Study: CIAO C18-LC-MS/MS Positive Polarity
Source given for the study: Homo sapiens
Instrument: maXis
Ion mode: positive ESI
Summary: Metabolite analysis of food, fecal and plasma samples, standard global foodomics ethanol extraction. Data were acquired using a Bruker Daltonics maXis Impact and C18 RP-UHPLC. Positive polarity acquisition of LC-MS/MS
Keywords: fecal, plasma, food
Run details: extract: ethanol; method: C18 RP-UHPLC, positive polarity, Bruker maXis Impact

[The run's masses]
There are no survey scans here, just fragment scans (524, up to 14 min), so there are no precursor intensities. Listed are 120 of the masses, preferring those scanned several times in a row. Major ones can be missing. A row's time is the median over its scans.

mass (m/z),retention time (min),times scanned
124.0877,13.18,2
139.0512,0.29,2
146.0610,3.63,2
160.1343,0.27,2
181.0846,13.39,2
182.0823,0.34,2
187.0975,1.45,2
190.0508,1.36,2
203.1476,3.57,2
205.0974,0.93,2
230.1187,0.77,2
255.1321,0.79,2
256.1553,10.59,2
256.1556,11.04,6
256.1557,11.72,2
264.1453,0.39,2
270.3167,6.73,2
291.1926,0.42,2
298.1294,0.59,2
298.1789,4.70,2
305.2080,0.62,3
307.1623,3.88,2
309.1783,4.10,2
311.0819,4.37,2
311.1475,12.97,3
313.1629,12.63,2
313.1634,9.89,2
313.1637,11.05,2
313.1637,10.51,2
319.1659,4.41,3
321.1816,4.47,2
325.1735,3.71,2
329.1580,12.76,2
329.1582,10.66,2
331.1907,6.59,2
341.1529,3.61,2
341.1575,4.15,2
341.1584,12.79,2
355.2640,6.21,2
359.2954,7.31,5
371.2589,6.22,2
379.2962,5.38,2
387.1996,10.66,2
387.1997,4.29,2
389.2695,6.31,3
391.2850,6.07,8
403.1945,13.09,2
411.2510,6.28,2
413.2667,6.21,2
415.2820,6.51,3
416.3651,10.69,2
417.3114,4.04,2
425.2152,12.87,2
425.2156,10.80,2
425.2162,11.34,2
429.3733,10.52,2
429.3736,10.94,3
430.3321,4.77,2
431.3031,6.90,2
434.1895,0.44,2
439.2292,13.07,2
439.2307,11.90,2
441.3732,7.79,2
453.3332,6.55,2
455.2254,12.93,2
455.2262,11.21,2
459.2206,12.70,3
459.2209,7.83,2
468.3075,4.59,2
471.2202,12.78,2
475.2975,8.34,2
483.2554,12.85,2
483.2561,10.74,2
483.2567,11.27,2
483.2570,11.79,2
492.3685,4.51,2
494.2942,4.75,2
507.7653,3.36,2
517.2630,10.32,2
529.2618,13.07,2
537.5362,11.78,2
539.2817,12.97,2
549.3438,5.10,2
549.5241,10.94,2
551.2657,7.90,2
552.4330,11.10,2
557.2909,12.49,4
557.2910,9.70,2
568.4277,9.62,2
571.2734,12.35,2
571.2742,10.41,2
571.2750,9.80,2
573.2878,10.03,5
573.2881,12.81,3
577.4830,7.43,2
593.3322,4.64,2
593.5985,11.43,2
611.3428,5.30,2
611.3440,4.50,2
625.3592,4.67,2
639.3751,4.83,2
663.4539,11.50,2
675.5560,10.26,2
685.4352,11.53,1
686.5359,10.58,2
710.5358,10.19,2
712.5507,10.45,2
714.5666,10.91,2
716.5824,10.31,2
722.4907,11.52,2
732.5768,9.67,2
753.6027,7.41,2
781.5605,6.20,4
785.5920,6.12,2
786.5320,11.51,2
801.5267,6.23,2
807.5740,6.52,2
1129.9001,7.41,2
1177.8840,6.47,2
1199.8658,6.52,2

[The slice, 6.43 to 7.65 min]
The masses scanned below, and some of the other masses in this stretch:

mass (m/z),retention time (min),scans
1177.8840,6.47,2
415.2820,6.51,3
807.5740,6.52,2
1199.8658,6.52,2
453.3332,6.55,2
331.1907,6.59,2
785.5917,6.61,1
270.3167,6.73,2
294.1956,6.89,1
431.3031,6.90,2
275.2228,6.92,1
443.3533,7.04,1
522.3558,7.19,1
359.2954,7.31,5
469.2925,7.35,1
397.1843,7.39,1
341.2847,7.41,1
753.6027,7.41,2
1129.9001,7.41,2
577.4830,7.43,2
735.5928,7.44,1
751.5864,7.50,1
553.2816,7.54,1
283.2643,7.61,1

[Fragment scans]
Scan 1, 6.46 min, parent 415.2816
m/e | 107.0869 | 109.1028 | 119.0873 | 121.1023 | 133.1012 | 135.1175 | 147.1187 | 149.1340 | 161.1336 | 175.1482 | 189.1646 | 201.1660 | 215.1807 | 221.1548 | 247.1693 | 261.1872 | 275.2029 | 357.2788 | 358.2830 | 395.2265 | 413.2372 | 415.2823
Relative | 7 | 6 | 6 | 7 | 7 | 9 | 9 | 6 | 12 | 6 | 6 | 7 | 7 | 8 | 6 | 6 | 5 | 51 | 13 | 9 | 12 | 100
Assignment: Composition C24H40NaO4+; not identified further. Confidence 1.00. Class: Steroids and steroid derivatives.
Annotated peaks: 415.2823 C24H40NaO4+ (precursor); 357.2788 C22H38NaO2+ (loss of C2H2O2); 275.2029 C18H27O2+ (loss of C6H13NaO2); 261.1872 C17H25O2+ (loss of C7H15NaO2); 247.1693 C14H24NaO2+ (loss of C10H16O2); 221.1548 C14H21O2+ (loss of C10H19NaO2); 215.1807 C16H23+; 201.1660 C15H21+; 189.1646 C14H21+; 161.1336 C12H17+; 149.1340 C11H17+; 147.1187 C11H15+; 135.1175 C10H15+; 133.1012 C10H13+; 119.0873 C9H11+; 109.1028 C8H13+; 107.0869 C8H11+

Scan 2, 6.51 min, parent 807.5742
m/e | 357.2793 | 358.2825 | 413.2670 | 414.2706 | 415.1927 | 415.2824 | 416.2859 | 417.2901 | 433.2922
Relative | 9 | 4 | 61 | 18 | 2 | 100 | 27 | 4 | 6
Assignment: Composition C48H80NaO8+; not identified further.

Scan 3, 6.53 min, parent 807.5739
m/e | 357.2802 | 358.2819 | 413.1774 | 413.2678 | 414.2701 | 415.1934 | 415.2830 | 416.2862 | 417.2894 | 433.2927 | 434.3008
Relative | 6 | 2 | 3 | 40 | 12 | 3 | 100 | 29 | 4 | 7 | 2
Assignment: Composition C48H80NaO8+; not identified further. Confidence 1.00. Class: Steroids and steroid derivatives.
Annotated peaks: 433.2927 C33H37+; 415.2830 C24H40NaO4+; 413.2678 C24H38NaO4+

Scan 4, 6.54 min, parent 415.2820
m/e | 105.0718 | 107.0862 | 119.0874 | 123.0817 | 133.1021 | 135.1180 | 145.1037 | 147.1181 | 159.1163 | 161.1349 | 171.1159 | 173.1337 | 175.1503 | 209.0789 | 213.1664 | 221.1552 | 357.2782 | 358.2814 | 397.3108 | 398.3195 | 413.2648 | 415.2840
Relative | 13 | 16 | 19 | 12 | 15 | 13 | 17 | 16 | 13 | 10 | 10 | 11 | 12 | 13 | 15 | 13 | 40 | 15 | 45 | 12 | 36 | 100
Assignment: Composition C24H40NaO4+; not identified further. Confidence 0.99.
Annotated peaks: 415.2840 C24H40NaO4+ (precursor); 357.2782 C22H38NaO2+ (loss of C2H2O2); 221.1552 C14H21O2+ (loss of C10H19NaO2); 175.1503 C13H19+; 173.1337 C13H17+; 147.1181 C11H15+; 135.1180 C10H15+; 133.1021 C10H13+; 107.0862 C8H11+

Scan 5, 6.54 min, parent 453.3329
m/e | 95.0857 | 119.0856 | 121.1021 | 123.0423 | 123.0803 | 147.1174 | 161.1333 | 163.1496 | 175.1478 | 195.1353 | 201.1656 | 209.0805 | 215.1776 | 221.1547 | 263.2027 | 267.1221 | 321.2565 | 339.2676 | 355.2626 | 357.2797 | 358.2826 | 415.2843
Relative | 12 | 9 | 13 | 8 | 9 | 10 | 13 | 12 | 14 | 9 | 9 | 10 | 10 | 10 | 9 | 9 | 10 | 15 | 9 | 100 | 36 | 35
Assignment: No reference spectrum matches. No formula scored well. Low-mass fragments fit 163.1496 C12H19+, 161.1333 C12H17+, 147.1174 C11H15+, 119.0856 C9H11+, 95.0857 C7H11+.

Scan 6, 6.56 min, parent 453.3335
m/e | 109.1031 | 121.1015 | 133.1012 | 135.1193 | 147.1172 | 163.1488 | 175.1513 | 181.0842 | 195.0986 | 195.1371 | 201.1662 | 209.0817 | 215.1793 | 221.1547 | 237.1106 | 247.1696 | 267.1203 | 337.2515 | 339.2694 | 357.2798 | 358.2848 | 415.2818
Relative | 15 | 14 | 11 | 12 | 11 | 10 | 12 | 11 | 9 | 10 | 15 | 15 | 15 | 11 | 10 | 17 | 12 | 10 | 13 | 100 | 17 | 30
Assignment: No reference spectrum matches. Formula candidates: C25H45N2O5+ 0.33. Low-mass fragments fit 163.1488 C12H19+, 147.1172 C11H15+.

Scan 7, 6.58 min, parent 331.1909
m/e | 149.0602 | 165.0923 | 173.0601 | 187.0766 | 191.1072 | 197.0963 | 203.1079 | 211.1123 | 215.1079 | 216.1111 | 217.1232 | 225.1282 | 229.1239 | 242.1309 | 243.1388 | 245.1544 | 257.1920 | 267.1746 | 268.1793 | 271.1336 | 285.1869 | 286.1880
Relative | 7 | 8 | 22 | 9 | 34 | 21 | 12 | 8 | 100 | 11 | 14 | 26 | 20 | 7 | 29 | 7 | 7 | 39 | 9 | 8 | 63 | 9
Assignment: Tentatively Carnosol, CC(C)c1cc2c(c(O)c1O)C13CCCC(C)(C)C1CC2OC3=O (C20H26O4, [M+H]+). Confidence 0.56. Class: Prenol lipids.
Annotated peaks: 285.1869 C19H25O2+ (loss of CH2O2); 271.1336 C17H19O3+ (loss of C3H8O); 257.1920 C18H25O+ (loss of C2H2O3); 245.1544 C16H21O2+ (loss of C4H6O2); 243.1388 C16H19O2+ (loss of C4H8O2); 229.1239 C15H17O2+ (loss of C5H10O2); 225.1282 C16H17O+ (loss of C4H10O3); 217.1232 C14H17O2+ (loss of C6H10O2); 215.1079 C14H15O2+ (loss of C6H12O2); 211.1123 C15H15O+ (loss of C5H12O3); 203.1079 C13H15O2+ (loss of C7H12O2); 191.1072 C12H15O2+ (loss of C8H12O2); 187.0766 C12H11O2+ (loss of C8H16O2); 173.0601 C11H9O2+ (loss of C9H18O2); 165.0923 C10H13O2+ (loss of C10H14O2); 149.0602 C9H9O2+ (loss of C11H18O2)
Structure candidates for C20H26O4 [M+H]+, most likely first: Carnosol, CC(C)c1cc2c(c(O)c1O)C13CCCC(C)(C)C1CC2OC3=O 0.56; CC(C)c1cc2c(c(O)c1O)C1C3CCC(C)(C)C1CC2OC3=O 0.05; CC(C)c1cc(O)c2c(c1O)C1CC3C(C)(C)CCCC23C(=O)O1 0.04; CC(C)C1=CC(=O)C2=C(CCC3C(C)(C)CCCC23C(=O)O)C1=O 0.03; not listed 0.32

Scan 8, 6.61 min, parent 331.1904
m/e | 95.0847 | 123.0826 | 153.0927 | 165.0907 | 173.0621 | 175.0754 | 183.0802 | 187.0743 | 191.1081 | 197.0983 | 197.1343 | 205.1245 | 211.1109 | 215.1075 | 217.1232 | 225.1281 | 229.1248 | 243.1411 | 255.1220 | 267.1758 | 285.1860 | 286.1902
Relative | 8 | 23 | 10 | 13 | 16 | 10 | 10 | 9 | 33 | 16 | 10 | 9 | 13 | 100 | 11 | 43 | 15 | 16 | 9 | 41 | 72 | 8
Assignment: Formula C20H26O4, ion [M+H]+. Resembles carnosol (CC(C)c1cc2c(c(O)c1O)C13CCCC(C)(C)C1CC2OC3=O) but not peak for peak; possibly an isomer.
Annotated peaks: 285.1860 C19H25O2+ (loss of CH2O2); 267.1758 C19H23O+ (loss of CH2O2 + H2O); 229.1248 C15H17O2+ (loss of C5H10O2); 225.1281 C16H17O+ (loss of C4H10O3); 217.1232 C14H17O2+ (loss of C6H10O2); 215.1075 C14H15O2+ (loss of C6H12O2); 205.1245 C13H17O2+ (loss of C7H10O2); 197.1343 C15H17+ (loss of C5H10O4); 197.0983 C14H13O+ (loss of C6H14O3); 191.1081 C12H15O2+ (loss of C8H12O2)

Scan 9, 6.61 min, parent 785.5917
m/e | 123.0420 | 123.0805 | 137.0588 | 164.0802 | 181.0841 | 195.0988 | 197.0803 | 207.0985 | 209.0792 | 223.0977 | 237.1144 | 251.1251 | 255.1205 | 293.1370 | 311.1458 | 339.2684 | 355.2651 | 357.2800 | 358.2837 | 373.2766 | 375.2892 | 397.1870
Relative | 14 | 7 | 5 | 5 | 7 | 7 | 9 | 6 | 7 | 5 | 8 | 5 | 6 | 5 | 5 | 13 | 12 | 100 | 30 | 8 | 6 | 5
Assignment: Ion formula probably C48H81O8+. Confidence 0.80.
Annotated peaks: 397.1870 C20H29O8+; 373.2766 C24H37O3+; 357.2800 C24H37O2+; 355.2651 C24H35O2+; 311.1458 C23H19O+; 223.0977 C12H15O4+

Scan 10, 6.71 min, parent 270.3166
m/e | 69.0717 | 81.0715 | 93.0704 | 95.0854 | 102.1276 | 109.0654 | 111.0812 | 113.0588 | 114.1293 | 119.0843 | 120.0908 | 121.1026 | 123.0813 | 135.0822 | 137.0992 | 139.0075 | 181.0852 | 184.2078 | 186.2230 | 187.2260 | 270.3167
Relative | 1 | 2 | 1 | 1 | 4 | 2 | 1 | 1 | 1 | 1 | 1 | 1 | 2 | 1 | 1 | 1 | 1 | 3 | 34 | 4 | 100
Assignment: Composition C18H40N+; not identified further. This scan alone may not settle the call. Confidence 0.97.
Annotated peaks: 270.3167 C18H40N+ (precursor); 186.2230 C12H28N+ (loss of C6H12); 184.2078 C12H26N+ (loss of C6H14); 102.1276 C6H16N+ (loss of C12H24)

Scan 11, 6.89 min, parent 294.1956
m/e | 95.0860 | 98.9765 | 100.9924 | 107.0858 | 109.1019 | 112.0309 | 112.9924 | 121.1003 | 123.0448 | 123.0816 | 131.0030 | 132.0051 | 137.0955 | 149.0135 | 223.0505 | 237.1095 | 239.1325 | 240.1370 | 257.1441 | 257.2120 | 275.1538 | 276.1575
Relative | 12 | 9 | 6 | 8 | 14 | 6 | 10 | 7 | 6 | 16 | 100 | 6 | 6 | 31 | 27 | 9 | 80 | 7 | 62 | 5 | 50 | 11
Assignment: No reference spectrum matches. No formula scored well. Low-mass fragments fit 109.1019 C8H13+, 107.0858 C8H11+, 95.0860 C7H11+.

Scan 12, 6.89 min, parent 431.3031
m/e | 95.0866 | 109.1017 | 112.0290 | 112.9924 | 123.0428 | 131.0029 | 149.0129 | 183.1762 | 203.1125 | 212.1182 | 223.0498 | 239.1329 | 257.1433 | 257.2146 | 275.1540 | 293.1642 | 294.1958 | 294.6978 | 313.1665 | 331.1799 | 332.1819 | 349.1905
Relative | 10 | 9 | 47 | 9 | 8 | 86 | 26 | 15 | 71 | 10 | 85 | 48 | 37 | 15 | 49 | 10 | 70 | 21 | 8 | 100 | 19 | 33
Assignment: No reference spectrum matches. No formula scored well. Low-mass fragments fit 109.1017 C8H13+, 95.0866 C7H11+.

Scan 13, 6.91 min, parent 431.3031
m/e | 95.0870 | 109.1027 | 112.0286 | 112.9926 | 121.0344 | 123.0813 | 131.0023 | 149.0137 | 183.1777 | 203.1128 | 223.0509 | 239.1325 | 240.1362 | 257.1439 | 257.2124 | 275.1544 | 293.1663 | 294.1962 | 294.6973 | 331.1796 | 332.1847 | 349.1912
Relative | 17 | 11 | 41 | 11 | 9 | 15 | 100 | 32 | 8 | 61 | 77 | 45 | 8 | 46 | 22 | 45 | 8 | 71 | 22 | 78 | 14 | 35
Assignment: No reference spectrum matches. No formula scored well. Low-mass fragments fit 109.1027 C8H13+.

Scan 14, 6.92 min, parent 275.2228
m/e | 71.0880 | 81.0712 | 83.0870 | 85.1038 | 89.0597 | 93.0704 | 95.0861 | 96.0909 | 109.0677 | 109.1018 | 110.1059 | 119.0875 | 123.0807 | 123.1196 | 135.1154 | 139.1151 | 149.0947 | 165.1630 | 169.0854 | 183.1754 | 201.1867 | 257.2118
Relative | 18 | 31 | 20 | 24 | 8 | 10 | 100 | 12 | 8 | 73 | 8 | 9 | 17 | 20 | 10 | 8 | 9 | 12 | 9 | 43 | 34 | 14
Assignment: Tentatively the lipid MG 12:0 (C15H30O4, [M+H]+). Confidence 0.62.
Annotated peaks: 257.2118 C15H29O3+ (loss of H2O); 201.1867 C12H25O2+ (loss of C3H6O2); 183.1754 C12H23O+ (loss of C3H8O3); 109.1018 C8H13+; 95.0861 C7H11+; 93.0704 C7H9+; 83.0870 C6H11+ (loss of C9H20O4); 81.0712 C6H9+

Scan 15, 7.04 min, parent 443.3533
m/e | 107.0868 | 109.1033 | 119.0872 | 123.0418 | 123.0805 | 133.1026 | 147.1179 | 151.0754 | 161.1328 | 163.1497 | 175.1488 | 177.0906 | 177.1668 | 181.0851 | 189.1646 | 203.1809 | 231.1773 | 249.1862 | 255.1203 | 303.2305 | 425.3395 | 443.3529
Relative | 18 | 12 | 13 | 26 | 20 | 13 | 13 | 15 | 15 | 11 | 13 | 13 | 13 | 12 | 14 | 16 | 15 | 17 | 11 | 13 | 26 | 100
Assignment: Composition C29H47O3+; not identified further.

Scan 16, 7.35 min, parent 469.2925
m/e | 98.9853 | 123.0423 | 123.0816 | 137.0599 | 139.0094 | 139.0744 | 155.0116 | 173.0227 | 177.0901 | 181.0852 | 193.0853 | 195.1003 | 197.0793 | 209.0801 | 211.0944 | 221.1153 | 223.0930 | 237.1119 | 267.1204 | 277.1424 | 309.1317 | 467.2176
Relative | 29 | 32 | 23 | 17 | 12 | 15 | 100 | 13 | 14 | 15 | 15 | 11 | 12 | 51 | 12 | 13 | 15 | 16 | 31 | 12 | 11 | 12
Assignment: Ion formula probably C22H46O8P+. This scan alone may not settle the call.

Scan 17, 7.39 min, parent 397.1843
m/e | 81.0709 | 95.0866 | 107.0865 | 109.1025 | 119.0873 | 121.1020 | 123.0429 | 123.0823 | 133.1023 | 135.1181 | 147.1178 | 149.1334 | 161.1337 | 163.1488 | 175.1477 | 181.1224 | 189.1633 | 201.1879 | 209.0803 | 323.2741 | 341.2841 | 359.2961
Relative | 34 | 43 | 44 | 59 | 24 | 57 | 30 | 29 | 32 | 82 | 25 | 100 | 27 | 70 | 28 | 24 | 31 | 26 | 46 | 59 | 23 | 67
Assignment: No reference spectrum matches. Formula candidates: C18H30NaO8+ 0.14. Low-mass fragments fit 163.1488 C12H19+, 161.1337 C12H17+, 149.1334 C11H17+, 147.1178 C11H15+, 135.1181 C10H15+, 133.1023 C10H13+, 109.1025 C8H13+, 107.0865 C8H11+, 95.0866 C7H11+, 81.0709 C6H9+.

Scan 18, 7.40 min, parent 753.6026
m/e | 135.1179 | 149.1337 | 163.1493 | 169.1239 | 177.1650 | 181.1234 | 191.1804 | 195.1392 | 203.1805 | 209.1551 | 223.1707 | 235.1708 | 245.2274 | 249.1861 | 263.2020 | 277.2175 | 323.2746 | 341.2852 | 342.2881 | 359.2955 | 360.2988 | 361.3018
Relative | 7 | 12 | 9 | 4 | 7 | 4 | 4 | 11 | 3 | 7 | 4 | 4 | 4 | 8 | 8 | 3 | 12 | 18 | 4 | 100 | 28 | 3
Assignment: Composition C48H81O6+; not identified further. Confidence 1.00.
Annotated peaks: 359.2955 C24H39O2+; 341.2852 C24H37O+; 323.2746 C24H35+; 263.2020 C17H27O2+; 249.1861 C16H25O2+; 245.2274 C18H29+; 223.1707 C14H23O2+; 209.1551 C13H21O2+; 195.1392 C12H19O2+; 181.1234 C11H17O2+; 177.1650 C13H21+; 163.1493 C12H19+; 149.1337 C11H17+; 135.1179 C10H15+

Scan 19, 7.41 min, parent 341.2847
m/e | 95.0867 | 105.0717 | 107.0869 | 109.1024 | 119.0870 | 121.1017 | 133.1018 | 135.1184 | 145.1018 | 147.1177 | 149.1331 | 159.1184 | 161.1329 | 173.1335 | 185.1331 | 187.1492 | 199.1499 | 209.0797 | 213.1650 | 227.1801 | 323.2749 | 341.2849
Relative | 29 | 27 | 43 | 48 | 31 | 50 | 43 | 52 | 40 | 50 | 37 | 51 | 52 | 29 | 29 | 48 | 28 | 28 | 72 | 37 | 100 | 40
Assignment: Composition C24H37O+; not identified further. Confidence 1.00. Class: Steroids and steroid derivatives.
Annotated peaks: 341.2849 C24H37O+ (precursor); 323.2749 C24H35+ (loss of H2O); 227.1801 C17H23+ (loss of C7H14O); 213.1650 C16H21+ (loss of C8H16O); 199.1499 C15H19+ (loss of C9H18O); 187.1492 C14H19+ (loss of C10H18O); 185.1331 C14H17+ (loss of C10H20O); 173.1335 C13H17+ (loss of C11H20O); 161.1329 C12H17+ (loss of C12H20O); 159.1184 C12H15+ (loss of C12H22O); 149.1331 C11H17+ (loss of C13H20O); 147.1177 C11H15+ (loss of C13H22O); 145.1018 C11H13+ (loss of C13H24O); 135.1184 C10H15+; 133.1018 C10H13+; 119.0870 C9H11+; 109.1024 C8H13+; 107.0869 C8H11+; 95.0867 C7H11+

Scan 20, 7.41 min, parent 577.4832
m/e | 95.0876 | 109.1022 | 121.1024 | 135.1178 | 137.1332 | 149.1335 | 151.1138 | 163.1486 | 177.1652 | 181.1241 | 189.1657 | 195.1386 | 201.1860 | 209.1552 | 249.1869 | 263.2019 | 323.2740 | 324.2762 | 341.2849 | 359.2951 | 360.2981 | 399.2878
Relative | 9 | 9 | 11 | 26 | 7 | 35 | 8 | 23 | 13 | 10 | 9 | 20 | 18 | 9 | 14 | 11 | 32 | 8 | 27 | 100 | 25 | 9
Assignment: Ion formula probably C36H65O5+. The call may need more than this one scan. Confidence 0.62.
Annotated peaks: 359.2951 C24H39O2+; 263.2019 C17H27O2+; 249.1869 C16H25O2+; 209.1552 C13H21O2+; 201.1860 C12H25O2+; 195.1386 C12H19O2+; 189.1657 C14H21+; 181.1241 C11H17O2+; 177.1652 C13H21+; 163.1486 C12H19+; 149.1335 C11H17+; 137.1332 C10H17+; 135.1178 C10H15+; 109.1022 C8H13+

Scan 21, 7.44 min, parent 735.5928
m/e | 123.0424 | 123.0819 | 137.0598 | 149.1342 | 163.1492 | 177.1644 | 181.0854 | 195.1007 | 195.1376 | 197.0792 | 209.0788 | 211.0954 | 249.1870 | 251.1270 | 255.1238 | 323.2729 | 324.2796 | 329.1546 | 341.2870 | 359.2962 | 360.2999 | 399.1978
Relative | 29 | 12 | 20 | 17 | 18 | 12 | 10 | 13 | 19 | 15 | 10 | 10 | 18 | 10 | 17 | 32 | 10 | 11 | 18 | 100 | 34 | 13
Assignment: Ion formula probably C48H79O5+. Confidence 0.58.
Annotated peaks: 359.2962 C24H39O2+; 341.2870 C24H37O+; 329.1546 C23H21O2+; 249.1870 C16H25O2+; 177.1644 C13H21+; 163.1492 C12H19+; 149.1342 C11H17+
Structure candidates for C48H78O5 [M+H]+, most likely first: CC(CCC(=O)OC1CCC2(C)C(CCC3C2CCC2(C)C(C(C)CCC(=O)O)CCC32)C1)C1CCC2C3CCC4CC(O)CCC4(C)C3CCC12C 0.41; not listed 0.59

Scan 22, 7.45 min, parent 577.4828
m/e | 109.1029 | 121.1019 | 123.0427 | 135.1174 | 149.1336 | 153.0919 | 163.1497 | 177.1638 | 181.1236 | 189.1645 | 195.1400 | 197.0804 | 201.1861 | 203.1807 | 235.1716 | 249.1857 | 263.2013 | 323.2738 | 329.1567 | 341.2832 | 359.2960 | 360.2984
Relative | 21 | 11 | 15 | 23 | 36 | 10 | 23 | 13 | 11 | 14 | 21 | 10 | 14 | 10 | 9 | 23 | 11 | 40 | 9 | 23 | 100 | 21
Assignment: Ion formula probably C36H65O5+. The call may need more than this one scan. Confidence 0.62.
Annotated peaks: 359.2960 C24H39O2+; 263.2013 C17H27O2+; 249.1857 C16H25O2+; 235.1716 C15H23O2+; 203.1807 C15H23+; 201.1861 C12H25O2+; 195.1400 C12H19O2+; 189.1645 C14H21+; 181.1236 C11H17O2+; 163.1497 C12H19+; 153.0919 C9H13O2+; 149.1336 C11H17+; 135.1174 C10H15+; 109.1029 C8H13+

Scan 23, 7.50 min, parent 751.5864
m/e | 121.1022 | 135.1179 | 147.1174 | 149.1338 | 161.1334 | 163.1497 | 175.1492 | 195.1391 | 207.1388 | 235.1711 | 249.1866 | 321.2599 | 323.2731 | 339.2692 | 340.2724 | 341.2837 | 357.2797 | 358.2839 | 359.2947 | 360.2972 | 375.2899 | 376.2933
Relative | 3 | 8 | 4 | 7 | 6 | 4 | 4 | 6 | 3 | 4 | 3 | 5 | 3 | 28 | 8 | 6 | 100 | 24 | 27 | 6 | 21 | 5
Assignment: C48H79O6+; most likely C48H78O6 as [M+H]+. No structure assigned. Confidence 0.82. Class: Steroids and steroid derivatives.
Annotated peaks: 375.2899 C24H39O3+; 357.2797 C24H37O2+; 339.2692 C24H35O+; 321.2599 C24H33+; 195.1391 C12H19O2+; 175.1492 C13H19+; 163.1497 C12H19+; 161.1334 C12H17+; 149.1338 C11H17+; 147.1174 C11H15+; 135.1179 C10H15+
Structure candidates for C48H78O6 [M+H]+, most likely first: CC(CCC(=O)O)C1CCC2C3CCC4CC(OC(=O)CCC(C)C5CCC6C7CC(O)C8CC(O)CCC8(C)C7CCC56C)CCC4(C)C3CCC12C 0.12; CC(CCC(=O)OC1CCC2(C)C(CCC3C2CC(O)C2(C)C(C(C)CCC(=O)O)CCC32)C1)C1CCC2C3CCC4CC(O)CCC4(C)C3CCC12C 0.09; CC(CCC(=O)O)C1CCC2C3CCC4CC(OC(=O)CCC(C)C5CCC6C7CCC8CC(O)CCC8(C)C7CC(O)C56C)CCC4(C)C3CCC12C 0.08; CC(CCC(=O)OC1CCC2(C)C(C1)CC(O)C1C2CCC2(C)C(C(C)CCC(=O)O)CCC12)C1CCC2C3CCC4CC(O)CCC4(C)C3CCC12C (in silico) 0.06; CC(CCC(=O)O)C1CCC2C3CCC4CC(OC(=O)CCC(C)C5CCC6C7C(O)CC8CC(O)CCC8(C)C7CCC56C)CCC4(C)C3CCC12C 0.05; not listed 0.60

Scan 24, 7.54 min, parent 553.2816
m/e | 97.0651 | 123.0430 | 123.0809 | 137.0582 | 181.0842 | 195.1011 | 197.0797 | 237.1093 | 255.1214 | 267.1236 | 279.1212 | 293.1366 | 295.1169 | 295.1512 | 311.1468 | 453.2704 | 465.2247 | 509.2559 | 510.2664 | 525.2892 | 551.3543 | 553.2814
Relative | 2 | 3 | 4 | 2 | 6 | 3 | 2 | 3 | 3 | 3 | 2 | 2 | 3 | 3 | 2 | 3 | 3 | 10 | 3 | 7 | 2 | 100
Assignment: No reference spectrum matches. No formula scored well. Losses from the precursor: CO to 525.2892.

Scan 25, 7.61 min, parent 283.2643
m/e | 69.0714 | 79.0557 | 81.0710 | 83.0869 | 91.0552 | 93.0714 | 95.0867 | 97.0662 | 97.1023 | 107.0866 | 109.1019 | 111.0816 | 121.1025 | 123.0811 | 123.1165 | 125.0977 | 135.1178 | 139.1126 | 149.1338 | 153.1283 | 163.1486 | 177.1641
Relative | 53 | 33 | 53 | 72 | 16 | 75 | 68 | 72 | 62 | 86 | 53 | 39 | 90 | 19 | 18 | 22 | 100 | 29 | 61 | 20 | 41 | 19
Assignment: C18H35O2+; most likely C18H34O2 as [M+H]+. No structure assigned. Confidence 0.86. Class: Fatty Acyls.
Annotated peaks: 153.1283 C10H17O+ (loss of C8H18O); 149.1338 C11H17+; 139.1126 C9H15O+ (loss of C9H20O); 135.1178 C10H15+; 125.0977 C8H13O+ (loss of C10H22O); 111.0816 C7H11O+ (loss of C11H24O); 109.1019 C8H13+ (loss of C10H22O2); 107.0866 C8H11+; 97.1023 C7H13+ (loss of C11H22O2); 97.0662 C6H9O+ (loss of C12H26O); 95.0867 C7H11+ (loss of C11H24O2); 93.0714 C7H9+; 91.0552 C7H7+; 83.0869 C6H11+; 81.0710 C6H9+; 79.0557 C6H7+

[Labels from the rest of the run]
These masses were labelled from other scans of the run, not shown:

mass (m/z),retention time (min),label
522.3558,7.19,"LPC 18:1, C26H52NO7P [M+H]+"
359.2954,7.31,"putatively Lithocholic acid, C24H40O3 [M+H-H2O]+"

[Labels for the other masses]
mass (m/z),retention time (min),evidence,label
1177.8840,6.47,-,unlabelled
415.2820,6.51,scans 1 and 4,C24H40NaO4+
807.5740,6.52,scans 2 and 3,probably C48H80NaO8+
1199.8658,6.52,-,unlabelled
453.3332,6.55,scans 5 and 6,unlabelled
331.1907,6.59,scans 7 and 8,"tentatively Carnosol, C20H26O4 [M+H]+"
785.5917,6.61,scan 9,tentatively C48H81O8+
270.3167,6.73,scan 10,probably C18H40N+
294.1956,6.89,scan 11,unlabelled
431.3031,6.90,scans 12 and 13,unlabelled
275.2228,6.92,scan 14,"tentatively MG 12:0, C15H30O4 [M+H]+"
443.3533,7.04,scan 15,probably C29H47O3+
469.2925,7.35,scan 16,tentatively C22H46O8P+
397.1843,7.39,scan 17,unlabelled
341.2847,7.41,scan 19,C24H37O+
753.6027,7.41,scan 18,C48H81O6+
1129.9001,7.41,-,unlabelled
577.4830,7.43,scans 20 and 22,tentatively C36H65O5+
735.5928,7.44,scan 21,tentatively C48H79O5+
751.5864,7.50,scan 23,probably C48H78O6 [M+H]+
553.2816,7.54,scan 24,unlabelled
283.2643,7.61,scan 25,probably C18H34O2 [M+H]+